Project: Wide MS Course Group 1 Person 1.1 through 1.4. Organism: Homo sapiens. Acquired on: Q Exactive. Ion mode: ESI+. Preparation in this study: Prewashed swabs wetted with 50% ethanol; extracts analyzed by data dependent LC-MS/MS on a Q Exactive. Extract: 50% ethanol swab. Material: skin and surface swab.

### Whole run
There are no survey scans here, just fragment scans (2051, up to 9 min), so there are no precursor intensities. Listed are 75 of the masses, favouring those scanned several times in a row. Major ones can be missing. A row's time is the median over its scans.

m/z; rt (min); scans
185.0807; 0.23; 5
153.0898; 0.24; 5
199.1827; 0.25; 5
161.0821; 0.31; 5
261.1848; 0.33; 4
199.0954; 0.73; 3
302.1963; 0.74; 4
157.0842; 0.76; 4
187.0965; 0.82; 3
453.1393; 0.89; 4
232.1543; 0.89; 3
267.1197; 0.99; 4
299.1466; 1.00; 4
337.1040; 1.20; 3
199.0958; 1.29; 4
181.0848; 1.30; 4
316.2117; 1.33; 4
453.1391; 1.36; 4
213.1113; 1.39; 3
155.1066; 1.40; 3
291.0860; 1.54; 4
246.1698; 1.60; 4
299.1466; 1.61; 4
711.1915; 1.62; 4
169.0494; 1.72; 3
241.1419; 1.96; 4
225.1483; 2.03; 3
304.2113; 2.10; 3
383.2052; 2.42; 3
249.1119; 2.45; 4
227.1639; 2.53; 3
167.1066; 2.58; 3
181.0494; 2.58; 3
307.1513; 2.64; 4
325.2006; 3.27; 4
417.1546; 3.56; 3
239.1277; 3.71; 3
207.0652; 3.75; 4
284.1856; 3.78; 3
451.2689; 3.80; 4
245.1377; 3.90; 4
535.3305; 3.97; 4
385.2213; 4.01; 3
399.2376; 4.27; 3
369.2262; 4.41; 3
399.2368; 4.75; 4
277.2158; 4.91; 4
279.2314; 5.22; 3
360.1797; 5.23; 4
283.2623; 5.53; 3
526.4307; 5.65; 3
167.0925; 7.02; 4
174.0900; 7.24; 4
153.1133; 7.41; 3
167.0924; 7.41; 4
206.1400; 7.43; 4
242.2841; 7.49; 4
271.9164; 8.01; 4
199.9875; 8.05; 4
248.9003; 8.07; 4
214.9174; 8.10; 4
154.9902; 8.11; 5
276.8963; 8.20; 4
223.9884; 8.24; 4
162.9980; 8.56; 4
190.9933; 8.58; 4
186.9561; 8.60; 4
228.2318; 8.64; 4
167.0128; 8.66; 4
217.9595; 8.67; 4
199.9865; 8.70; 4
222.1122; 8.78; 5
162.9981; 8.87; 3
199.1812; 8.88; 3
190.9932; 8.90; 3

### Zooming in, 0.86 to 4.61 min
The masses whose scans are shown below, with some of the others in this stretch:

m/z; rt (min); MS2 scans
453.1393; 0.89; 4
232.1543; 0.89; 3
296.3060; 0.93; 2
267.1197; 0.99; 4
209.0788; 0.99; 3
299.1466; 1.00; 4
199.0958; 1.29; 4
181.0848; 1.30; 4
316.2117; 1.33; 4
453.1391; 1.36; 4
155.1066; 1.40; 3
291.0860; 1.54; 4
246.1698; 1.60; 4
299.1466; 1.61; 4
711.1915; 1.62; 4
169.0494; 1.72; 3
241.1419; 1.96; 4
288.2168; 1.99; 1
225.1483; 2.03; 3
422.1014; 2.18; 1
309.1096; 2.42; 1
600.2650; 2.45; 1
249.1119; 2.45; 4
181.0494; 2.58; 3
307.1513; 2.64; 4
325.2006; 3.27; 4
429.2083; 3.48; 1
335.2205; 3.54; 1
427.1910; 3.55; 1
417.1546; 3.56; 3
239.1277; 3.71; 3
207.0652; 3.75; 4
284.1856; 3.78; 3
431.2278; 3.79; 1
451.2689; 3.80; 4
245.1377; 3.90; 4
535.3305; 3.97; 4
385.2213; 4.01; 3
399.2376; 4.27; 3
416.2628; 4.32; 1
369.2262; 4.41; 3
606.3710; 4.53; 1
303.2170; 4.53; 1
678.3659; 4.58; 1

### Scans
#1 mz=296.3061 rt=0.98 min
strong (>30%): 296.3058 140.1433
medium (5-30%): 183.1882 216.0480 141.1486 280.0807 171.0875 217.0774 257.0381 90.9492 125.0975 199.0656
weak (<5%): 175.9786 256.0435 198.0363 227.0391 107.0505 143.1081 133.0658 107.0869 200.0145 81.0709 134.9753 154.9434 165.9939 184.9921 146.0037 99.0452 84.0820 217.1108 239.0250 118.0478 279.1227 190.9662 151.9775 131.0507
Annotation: Ion formula probably C18H38N3+. Confidence 0.51.
Assigned peaks: 140.1433 = C9H18N+; 296.3058 = C18H38N3+ precursor

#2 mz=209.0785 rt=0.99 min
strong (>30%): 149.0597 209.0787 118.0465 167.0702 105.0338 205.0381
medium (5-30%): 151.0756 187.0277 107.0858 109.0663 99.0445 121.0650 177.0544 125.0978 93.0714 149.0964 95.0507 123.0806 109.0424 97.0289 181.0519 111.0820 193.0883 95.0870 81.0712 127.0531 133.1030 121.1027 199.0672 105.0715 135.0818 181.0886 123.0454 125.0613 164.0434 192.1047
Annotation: The ion is C9H14NaO4+. Another ion of the same compound would help confirm this.

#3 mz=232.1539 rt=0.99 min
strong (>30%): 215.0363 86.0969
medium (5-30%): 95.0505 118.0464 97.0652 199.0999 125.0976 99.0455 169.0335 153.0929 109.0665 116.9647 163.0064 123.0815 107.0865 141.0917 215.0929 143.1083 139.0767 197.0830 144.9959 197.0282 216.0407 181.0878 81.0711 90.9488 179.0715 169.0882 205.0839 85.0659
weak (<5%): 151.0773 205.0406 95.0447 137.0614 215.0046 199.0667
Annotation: The ion is C11H22NO4+. This scan alone may not settle the call. Some main peaks are unassigned, so the spectrum may be mixed.

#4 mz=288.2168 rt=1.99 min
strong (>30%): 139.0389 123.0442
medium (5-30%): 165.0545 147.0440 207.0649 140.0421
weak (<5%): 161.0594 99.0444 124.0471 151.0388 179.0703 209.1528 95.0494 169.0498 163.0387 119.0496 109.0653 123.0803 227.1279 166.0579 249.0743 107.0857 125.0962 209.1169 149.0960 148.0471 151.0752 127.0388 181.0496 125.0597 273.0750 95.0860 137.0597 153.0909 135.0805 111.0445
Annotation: Ion formula probably C15H30NO4+. Another ion of the same compound would help confirm this. Confidence 0.51.
Assigned peaks: 123.0442 = C7H7O2+; 139.0389 = C7H7O3+

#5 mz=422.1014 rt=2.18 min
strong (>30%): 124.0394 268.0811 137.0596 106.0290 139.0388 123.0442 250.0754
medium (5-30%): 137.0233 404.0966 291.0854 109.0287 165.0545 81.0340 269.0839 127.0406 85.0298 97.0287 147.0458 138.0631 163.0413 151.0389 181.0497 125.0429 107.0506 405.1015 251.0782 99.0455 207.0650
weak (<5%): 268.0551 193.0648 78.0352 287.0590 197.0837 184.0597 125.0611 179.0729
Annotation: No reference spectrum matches. Tentative formulas, best first: C18H20N3O7S+ 0.79. If right, neutral C18H19N3O7S, [M+H]+. If C18H20N3O7S+: peaks explained: 291.0854 C15H15O6+, 287.0590 C12H15O6S+, 268.0811 C12H14NO6+, 207.0650 C11H11O4+, 181.0497 C9H9O4+, 165.0545 C9H9O3+, 151.0389 C8H7O3+, 139.0388 C7H7O3+, 137.0596 C8H9O2+, 137.0233 C7H5O3+, 124.0394 C6H6NO2+, 123.0442 C7H7O2+, 109.0287 C6H5O2+, 106.0290 C6H4NO+, 97.0287 C5H5O2+, 81.0340 C5H5O+.

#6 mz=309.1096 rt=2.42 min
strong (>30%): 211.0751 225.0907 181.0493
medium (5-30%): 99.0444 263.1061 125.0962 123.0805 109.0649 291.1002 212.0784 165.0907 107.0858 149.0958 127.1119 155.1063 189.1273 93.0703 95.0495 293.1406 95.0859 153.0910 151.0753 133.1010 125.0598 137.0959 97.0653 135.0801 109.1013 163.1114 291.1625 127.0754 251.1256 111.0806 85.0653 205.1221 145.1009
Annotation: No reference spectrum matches. Tentative formulas, best first: C17H18NaO4+ 0.20. Losses from the precursor: H2O to 291.1002. Small ions: 145.1009 C11H13+, 137.0959 C9H13O+, 133.1010 C10H13+, 127.1119 C8H15O+, 127.0754 C7H11O2+, 125.0598 C7H9O2+, 111.0806 C7H11O+, 109.1013 C8H13+, 109.0649 C7H9O+, 107.0858 C8H11+, 99.0444 C5H7O2+, 97.0653 C6H9O+, 95.0859 C7H11+, 95.0495 C6H7O+, 93.0703 C7H9+, 85.0653 C5H9O+.

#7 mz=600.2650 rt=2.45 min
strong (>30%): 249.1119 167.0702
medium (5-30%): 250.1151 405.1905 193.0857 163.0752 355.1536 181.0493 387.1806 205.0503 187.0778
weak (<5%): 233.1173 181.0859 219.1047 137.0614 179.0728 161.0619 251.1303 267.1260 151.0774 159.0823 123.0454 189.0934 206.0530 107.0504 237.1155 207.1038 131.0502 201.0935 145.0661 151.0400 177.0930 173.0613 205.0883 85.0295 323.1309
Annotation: [M+NH4]+ of C28H38O13; probably Lyoniresinol 9'-glucoside, COc1cc(C2c3c(cc(OC)c(O)c3OC)CC(CO)C2COC2OC(CO)C(O)C(O)C2O)cc(OC)c1O or a near isomer. Confidence 0.75. Likely class: Lignan glycosides.
Chance of each structure for C28H38O13 [M+NH4]+: 0.37 Lyoniresinol 9'-glucoside, COc1cc(C2c3c(cc(OC)c(O)c3OC)CC(CO)C2COC2OC(CO)C(O)C(O)C2O)cc(OC)c1O; 0.04 5,5'-Dimethoxylariciresinol 4-O-glucoside, COc1cc(CC2COC(c3cc(OC)c(OC4OC(CO)C(O)C(O)C4O)c(OC)c3)C2CO)cc(OC)c1O; 0.59 none of these
Assigned peaks: 163.0752 = C10H11O2+; 167.0702 = C9H11O3+; 181.0493 = C9H9O4+; 181.0859 = C10H13O3+; 193.0857 = C11H13O3+; 205.0503 = C11H9O4+; 233.1173 = C14H17O3+; 249.1119 = C14H17O4+; 387.1806 = C22H27O6+; 405.1905 = C22H29O7+

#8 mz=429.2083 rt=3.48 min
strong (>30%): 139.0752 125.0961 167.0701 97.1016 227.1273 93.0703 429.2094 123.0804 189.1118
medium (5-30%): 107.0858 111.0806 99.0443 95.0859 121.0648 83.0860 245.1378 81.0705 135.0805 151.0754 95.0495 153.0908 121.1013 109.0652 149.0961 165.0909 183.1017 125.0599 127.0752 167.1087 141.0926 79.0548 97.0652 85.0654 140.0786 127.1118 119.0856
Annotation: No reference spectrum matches. Tentative formulas, best first: C16H33N2O11+ 0.35; C25H33O4S+ 0.18; C19H34NaO9+ 0.17. Small ions: 149.0961 C10H13O+, 127.1118 C8H15O+, 127.0752 C7H11O2+, 125.0599 C7H9O2+, 121.0648 C8H9O+, 119.0856 C9H11+, 111.0806 C7H11O+, 109.0652 C7H9O+, 107.0858 C8H11+, 99.0443 C5H7O2+, 97.1016 C7H13+, 97.0652 C6H9O+, 95.0859 C7H11+, 95.0495 C6H7O+, 93.0703 C7H9+, 85.0654 C5H9O+, 83.0860 C6H11+, 81.0705 C6H9+, 79.0548 C6H7+.

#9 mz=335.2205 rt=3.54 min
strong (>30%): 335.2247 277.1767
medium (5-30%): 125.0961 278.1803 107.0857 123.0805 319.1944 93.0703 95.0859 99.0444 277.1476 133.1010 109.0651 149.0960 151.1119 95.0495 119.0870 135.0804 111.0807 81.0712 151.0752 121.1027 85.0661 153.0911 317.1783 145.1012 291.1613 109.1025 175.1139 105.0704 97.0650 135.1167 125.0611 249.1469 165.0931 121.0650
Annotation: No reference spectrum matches. No formula scored well. Small ions: 151.1119 C10H15O+, 149.0960 C10H13O+, 145.1012 C11H13+, 135.1167 C10H15+, 133.1010 C10H13+, 121.0650 C8H9O+, 111.0807 C7H11O+, 109.0651 C7H9O+, 107.0857 C8H11+, 105.0704 C8H9+, 99.0444 C5H7O2+, 97.0650 C6H9O+, 95.0859 C7H11+, 95.0495 C6H7O+, 93.0703 C7H9+.

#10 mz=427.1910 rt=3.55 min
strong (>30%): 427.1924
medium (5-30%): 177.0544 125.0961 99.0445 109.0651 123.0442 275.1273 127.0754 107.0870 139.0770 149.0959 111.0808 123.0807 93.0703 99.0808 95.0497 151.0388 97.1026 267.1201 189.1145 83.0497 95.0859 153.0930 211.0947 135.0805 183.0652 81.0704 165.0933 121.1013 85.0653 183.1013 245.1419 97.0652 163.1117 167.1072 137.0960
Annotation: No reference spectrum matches. No formula scored well. Small ions: 167.1072 C10H15O2+, 163.1117 C11H15O+, 149.0959 C10H13O+, 137.0960 C9H13O+, 127.0754 C7H11O2+, 123.0442 C7H7O2+, 111.0808 C7H11O+, 109.0651 C7H9O+, 99.0808 C6H11O+, 99.0445 C5H7O2+, 97.0652 C6H9O+, 95.0859 C7H11+, 95.0497 C6H7O+, 93.0703 C7H9+, 85.0653 C5H9O+, 83.0497 C5H7O+, 81.0704 C6H9+.

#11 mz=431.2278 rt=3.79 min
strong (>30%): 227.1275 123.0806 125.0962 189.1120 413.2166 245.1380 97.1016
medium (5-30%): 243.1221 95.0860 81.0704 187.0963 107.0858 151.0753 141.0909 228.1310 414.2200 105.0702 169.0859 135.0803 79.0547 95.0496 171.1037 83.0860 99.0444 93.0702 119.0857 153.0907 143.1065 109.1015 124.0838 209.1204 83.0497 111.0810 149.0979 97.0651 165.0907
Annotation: Ion formula probably C21H35O9+.
Assigned peaks: 79.0547 = C6H7+; 81.0704 = C6H9+; 83.0497 = C5H7O+; 83.0860 = C6H11+; 93.0702 = C7H9+; 95.0496 = C6H7O+; 95.0860 = C7H11+; 97.0651 = C6H9O+; 97.1016 = C7H13+; 99.0444 = C5H7O2+; 105.0702 = C8H9+; 107.0858 = C8H11+; 109.1015 = C8H13+; 111.0810 = C7H11O+; 119.0857 = C9H11+; 141.0909 = C8H13O2+; 143.1065 = C8H15O2+; 151.0753 = C9H11O2+; 153.0907 = C9H13O2+; 165.0907 = C10H13O2+; 169.0859 = C9H13O3+; 187.0963 = C9H15O4+; 189.1120 = C9H17O4+; 227.1275 = C12H19O4+; 243.1221 = C12H19O5+; 245.1380 = C12H21O5+; 413.2166 = C21H33O8+ loss of H2O

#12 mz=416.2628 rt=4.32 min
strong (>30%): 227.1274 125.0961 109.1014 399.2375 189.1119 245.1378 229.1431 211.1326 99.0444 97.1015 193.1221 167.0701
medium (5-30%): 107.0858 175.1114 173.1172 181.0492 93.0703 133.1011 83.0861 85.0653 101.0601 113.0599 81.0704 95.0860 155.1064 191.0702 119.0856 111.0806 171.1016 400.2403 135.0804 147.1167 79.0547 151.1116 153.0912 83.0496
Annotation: Ion C21H38NO7+, likely [M+NH4]+ of C21H34O7; structure open. Confidence 0.85.
Assigned peaks: 79.0547 = C6H7+; 81.0704 = C6H9+; 83.0496 = C5H7O+; 83.0861 = C6H11+; 85.0653 = C5H9O+; 93.0703 = C7H9+; 95.0860 = C7H11+; 97.1015 = C7H13+; 99.0444 = C5H7O2+; 101.0601 = C5H9O2+; 107.0858 = C8H11+; 109.1014 = C8H13+; 111.0806 = C7H11O+; 113.0599 = C6H9O2+; 119.0856 = C9H11+; 133.1011 = C10H13+; 147.1167 = C11H15+; 151.1116 = C10H15O+; 153.0912 = C9H13O2+; 155.1064 = C9H15O2+; 167.0701 = C9H11O3+; 171.1016 = C9H15O3+; 173.1172 = C9H17O3+; 175.1114 = C12H15O+; 181.0492 = C9H9O4+; 189.1119 = C9H17O4+; 191.0702 = C11H11O3+; 193.1221 = C12H17O2+; 211.1326 = C12H19O3+; 227.1274 = C12H19O4+; 229.1431 = C12H21O4+; 245.1378 = C12H21O5+; 399.2375 = C21H35O7+ loss of NH3

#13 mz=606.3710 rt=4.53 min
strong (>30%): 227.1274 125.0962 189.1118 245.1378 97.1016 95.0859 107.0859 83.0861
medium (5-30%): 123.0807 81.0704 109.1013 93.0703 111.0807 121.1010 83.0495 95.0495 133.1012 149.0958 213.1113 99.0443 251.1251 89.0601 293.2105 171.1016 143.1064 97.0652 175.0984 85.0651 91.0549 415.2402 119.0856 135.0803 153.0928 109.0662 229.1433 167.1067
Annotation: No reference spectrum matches. No formula scored well. Small ions: 171.1016 C9H15O3+, 133.1012 C10H13+, 119.0856 C9H11+, 111.0807 C7H11O+, 109.1013 C8H13+, 107.0859 C8H11+, 99.0443 C5H7O2+, 97.1016 C7H13+, 97.0652 C6H9O+, 95.0859 C7H11+, 95.0495 C6H7O+, 93.0703 C7H9+, 91.0549 C7H7+, 89.0601 C4H9O2+, 85.0651 C5H9O+, 83.0861 C6H11+, 83.0495 C5H7O+, 81.0704 C6H9+. Often a marker: 91.0549 (benzyl or tropylium), 89.0601 (polyethylene glycol unit); isomers are possible.

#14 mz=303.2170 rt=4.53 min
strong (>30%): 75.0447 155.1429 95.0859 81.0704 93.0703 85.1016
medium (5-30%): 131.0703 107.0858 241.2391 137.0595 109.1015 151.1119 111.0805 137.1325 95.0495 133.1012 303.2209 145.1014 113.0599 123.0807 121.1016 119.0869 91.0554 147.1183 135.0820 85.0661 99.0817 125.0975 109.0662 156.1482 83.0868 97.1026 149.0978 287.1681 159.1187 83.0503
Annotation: Ion formula probably C16H31O5+. Confidence 0.63.
Assigned peaks: 75.0447 = C3H7O2+; 81.0704 = C6H9+; 85.1016 = C6H13+; 93.0703 = C7H9+; 95.0495 = C6H7O+; 95.0859 = C7H11+; 107.0858 = C8H11+; 109.1015 = C8H13+; 111.0805 = C7H11O+; 113.0599 = C6H9O2+; 131.0703 = C6H11O3+; 133.1012 = C10H13+; 137.0595 = C8H9O2+; 137.1325 = C10H17+; 145.1014 = C11H13+; 151.1119 = C10H15O+; 155.1429 = C10H19O+

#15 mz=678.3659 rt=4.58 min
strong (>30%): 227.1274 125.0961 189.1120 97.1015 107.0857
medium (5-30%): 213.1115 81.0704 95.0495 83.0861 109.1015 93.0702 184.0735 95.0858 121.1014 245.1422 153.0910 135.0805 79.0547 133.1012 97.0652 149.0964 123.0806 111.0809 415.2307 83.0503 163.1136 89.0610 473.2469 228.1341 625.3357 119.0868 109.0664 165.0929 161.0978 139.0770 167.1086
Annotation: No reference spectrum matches. Tentative formulas, best first: C32H56NO14+ 0.09. Small ions: 149.0964 C10H13O+, 133.1012 C10H13+, 111.0809 C7H11O+, 109.1015 C8H13+, 107.0857 C8H11+, 97.1015 C7H13+, 97.0652 C6H9O+, 95.0858 C7H11+, 95.0495 C6H7O+, 93.0702 C7H9+, 83.0861 C6H11+, 81.0704 C6H9+, 79.0547 C6H7+.

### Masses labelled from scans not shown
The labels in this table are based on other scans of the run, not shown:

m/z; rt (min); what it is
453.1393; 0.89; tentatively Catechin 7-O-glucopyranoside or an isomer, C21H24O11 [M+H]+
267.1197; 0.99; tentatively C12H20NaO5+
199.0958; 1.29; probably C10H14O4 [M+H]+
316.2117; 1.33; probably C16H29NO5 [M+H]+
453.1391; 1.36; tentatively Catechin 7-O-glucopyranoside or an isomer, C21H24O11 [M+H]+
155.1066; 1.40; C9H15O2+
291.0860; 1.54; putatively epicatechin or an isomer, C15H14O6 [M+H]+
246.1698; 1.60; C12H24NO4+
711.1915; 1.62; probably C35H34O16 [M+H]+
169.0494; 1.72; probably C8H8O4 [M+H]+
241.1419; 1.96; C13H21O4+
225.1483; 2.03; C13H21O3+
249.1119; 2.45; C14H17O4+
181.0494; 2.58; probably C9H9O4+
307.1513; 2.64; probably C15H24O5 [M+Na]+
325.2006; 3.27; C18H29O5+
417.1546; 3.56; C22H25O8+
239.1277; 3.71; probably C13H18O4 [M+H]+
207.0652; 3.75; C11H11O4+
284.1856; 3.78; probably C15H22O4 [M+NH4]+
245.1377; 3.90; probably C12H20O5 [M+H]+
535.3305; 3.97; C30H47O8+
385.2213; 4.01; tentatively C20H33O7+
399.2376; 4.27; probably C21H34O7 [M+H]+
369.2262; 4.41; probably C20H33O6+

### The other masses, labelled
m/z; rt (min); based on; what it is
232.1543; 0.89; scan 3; probably C11H22NO4+ (the spectrum may be mixed)
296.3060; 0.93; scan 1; tentatively C18H38N3+
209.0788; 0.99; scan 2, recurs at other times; probably C9H14NaO4+ (perhaps background, or a peak's tail)
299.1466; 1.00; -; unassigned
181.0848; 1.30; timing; probably [M+H-H2O]+ of the molecule that gives 199.0958 (C10H14O4)
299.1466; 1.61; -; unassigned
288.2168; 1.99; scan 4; tentatively C15H30NO4+
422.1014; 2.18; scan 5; unassigned
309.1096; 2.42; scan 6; unassigned
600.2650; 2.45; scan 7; likely Lyoniresinol 9'-glucoside or an isomer, C28H38O13 [M+NH4]+
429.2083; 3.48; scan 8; unassigned
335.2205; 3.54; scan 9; unassigned
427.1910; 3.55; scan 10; unassigned
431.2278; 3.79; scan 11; tentatively C21H35O9+
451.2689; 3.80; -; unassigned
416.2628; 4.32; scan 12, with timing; probably [M+NH4]+ of the molecule that gives 399.2376 (C21H34O7)
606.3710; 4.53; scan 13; unassigned
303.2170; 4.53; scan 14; tentatively C16H31O5+
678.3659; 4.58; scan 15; unassigned

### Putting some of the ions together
- At 1.29 min, 2 masses probably come from one molecule, C10H14O4: 199.0958 [M+H]+ and 181.0848 [M+H-H2O]+.
- At 4.27 min, 2 masses probably come from one molecule, C21H34O7: 399.2376 [M+H]+ and 416.2628 [M+NH4]+.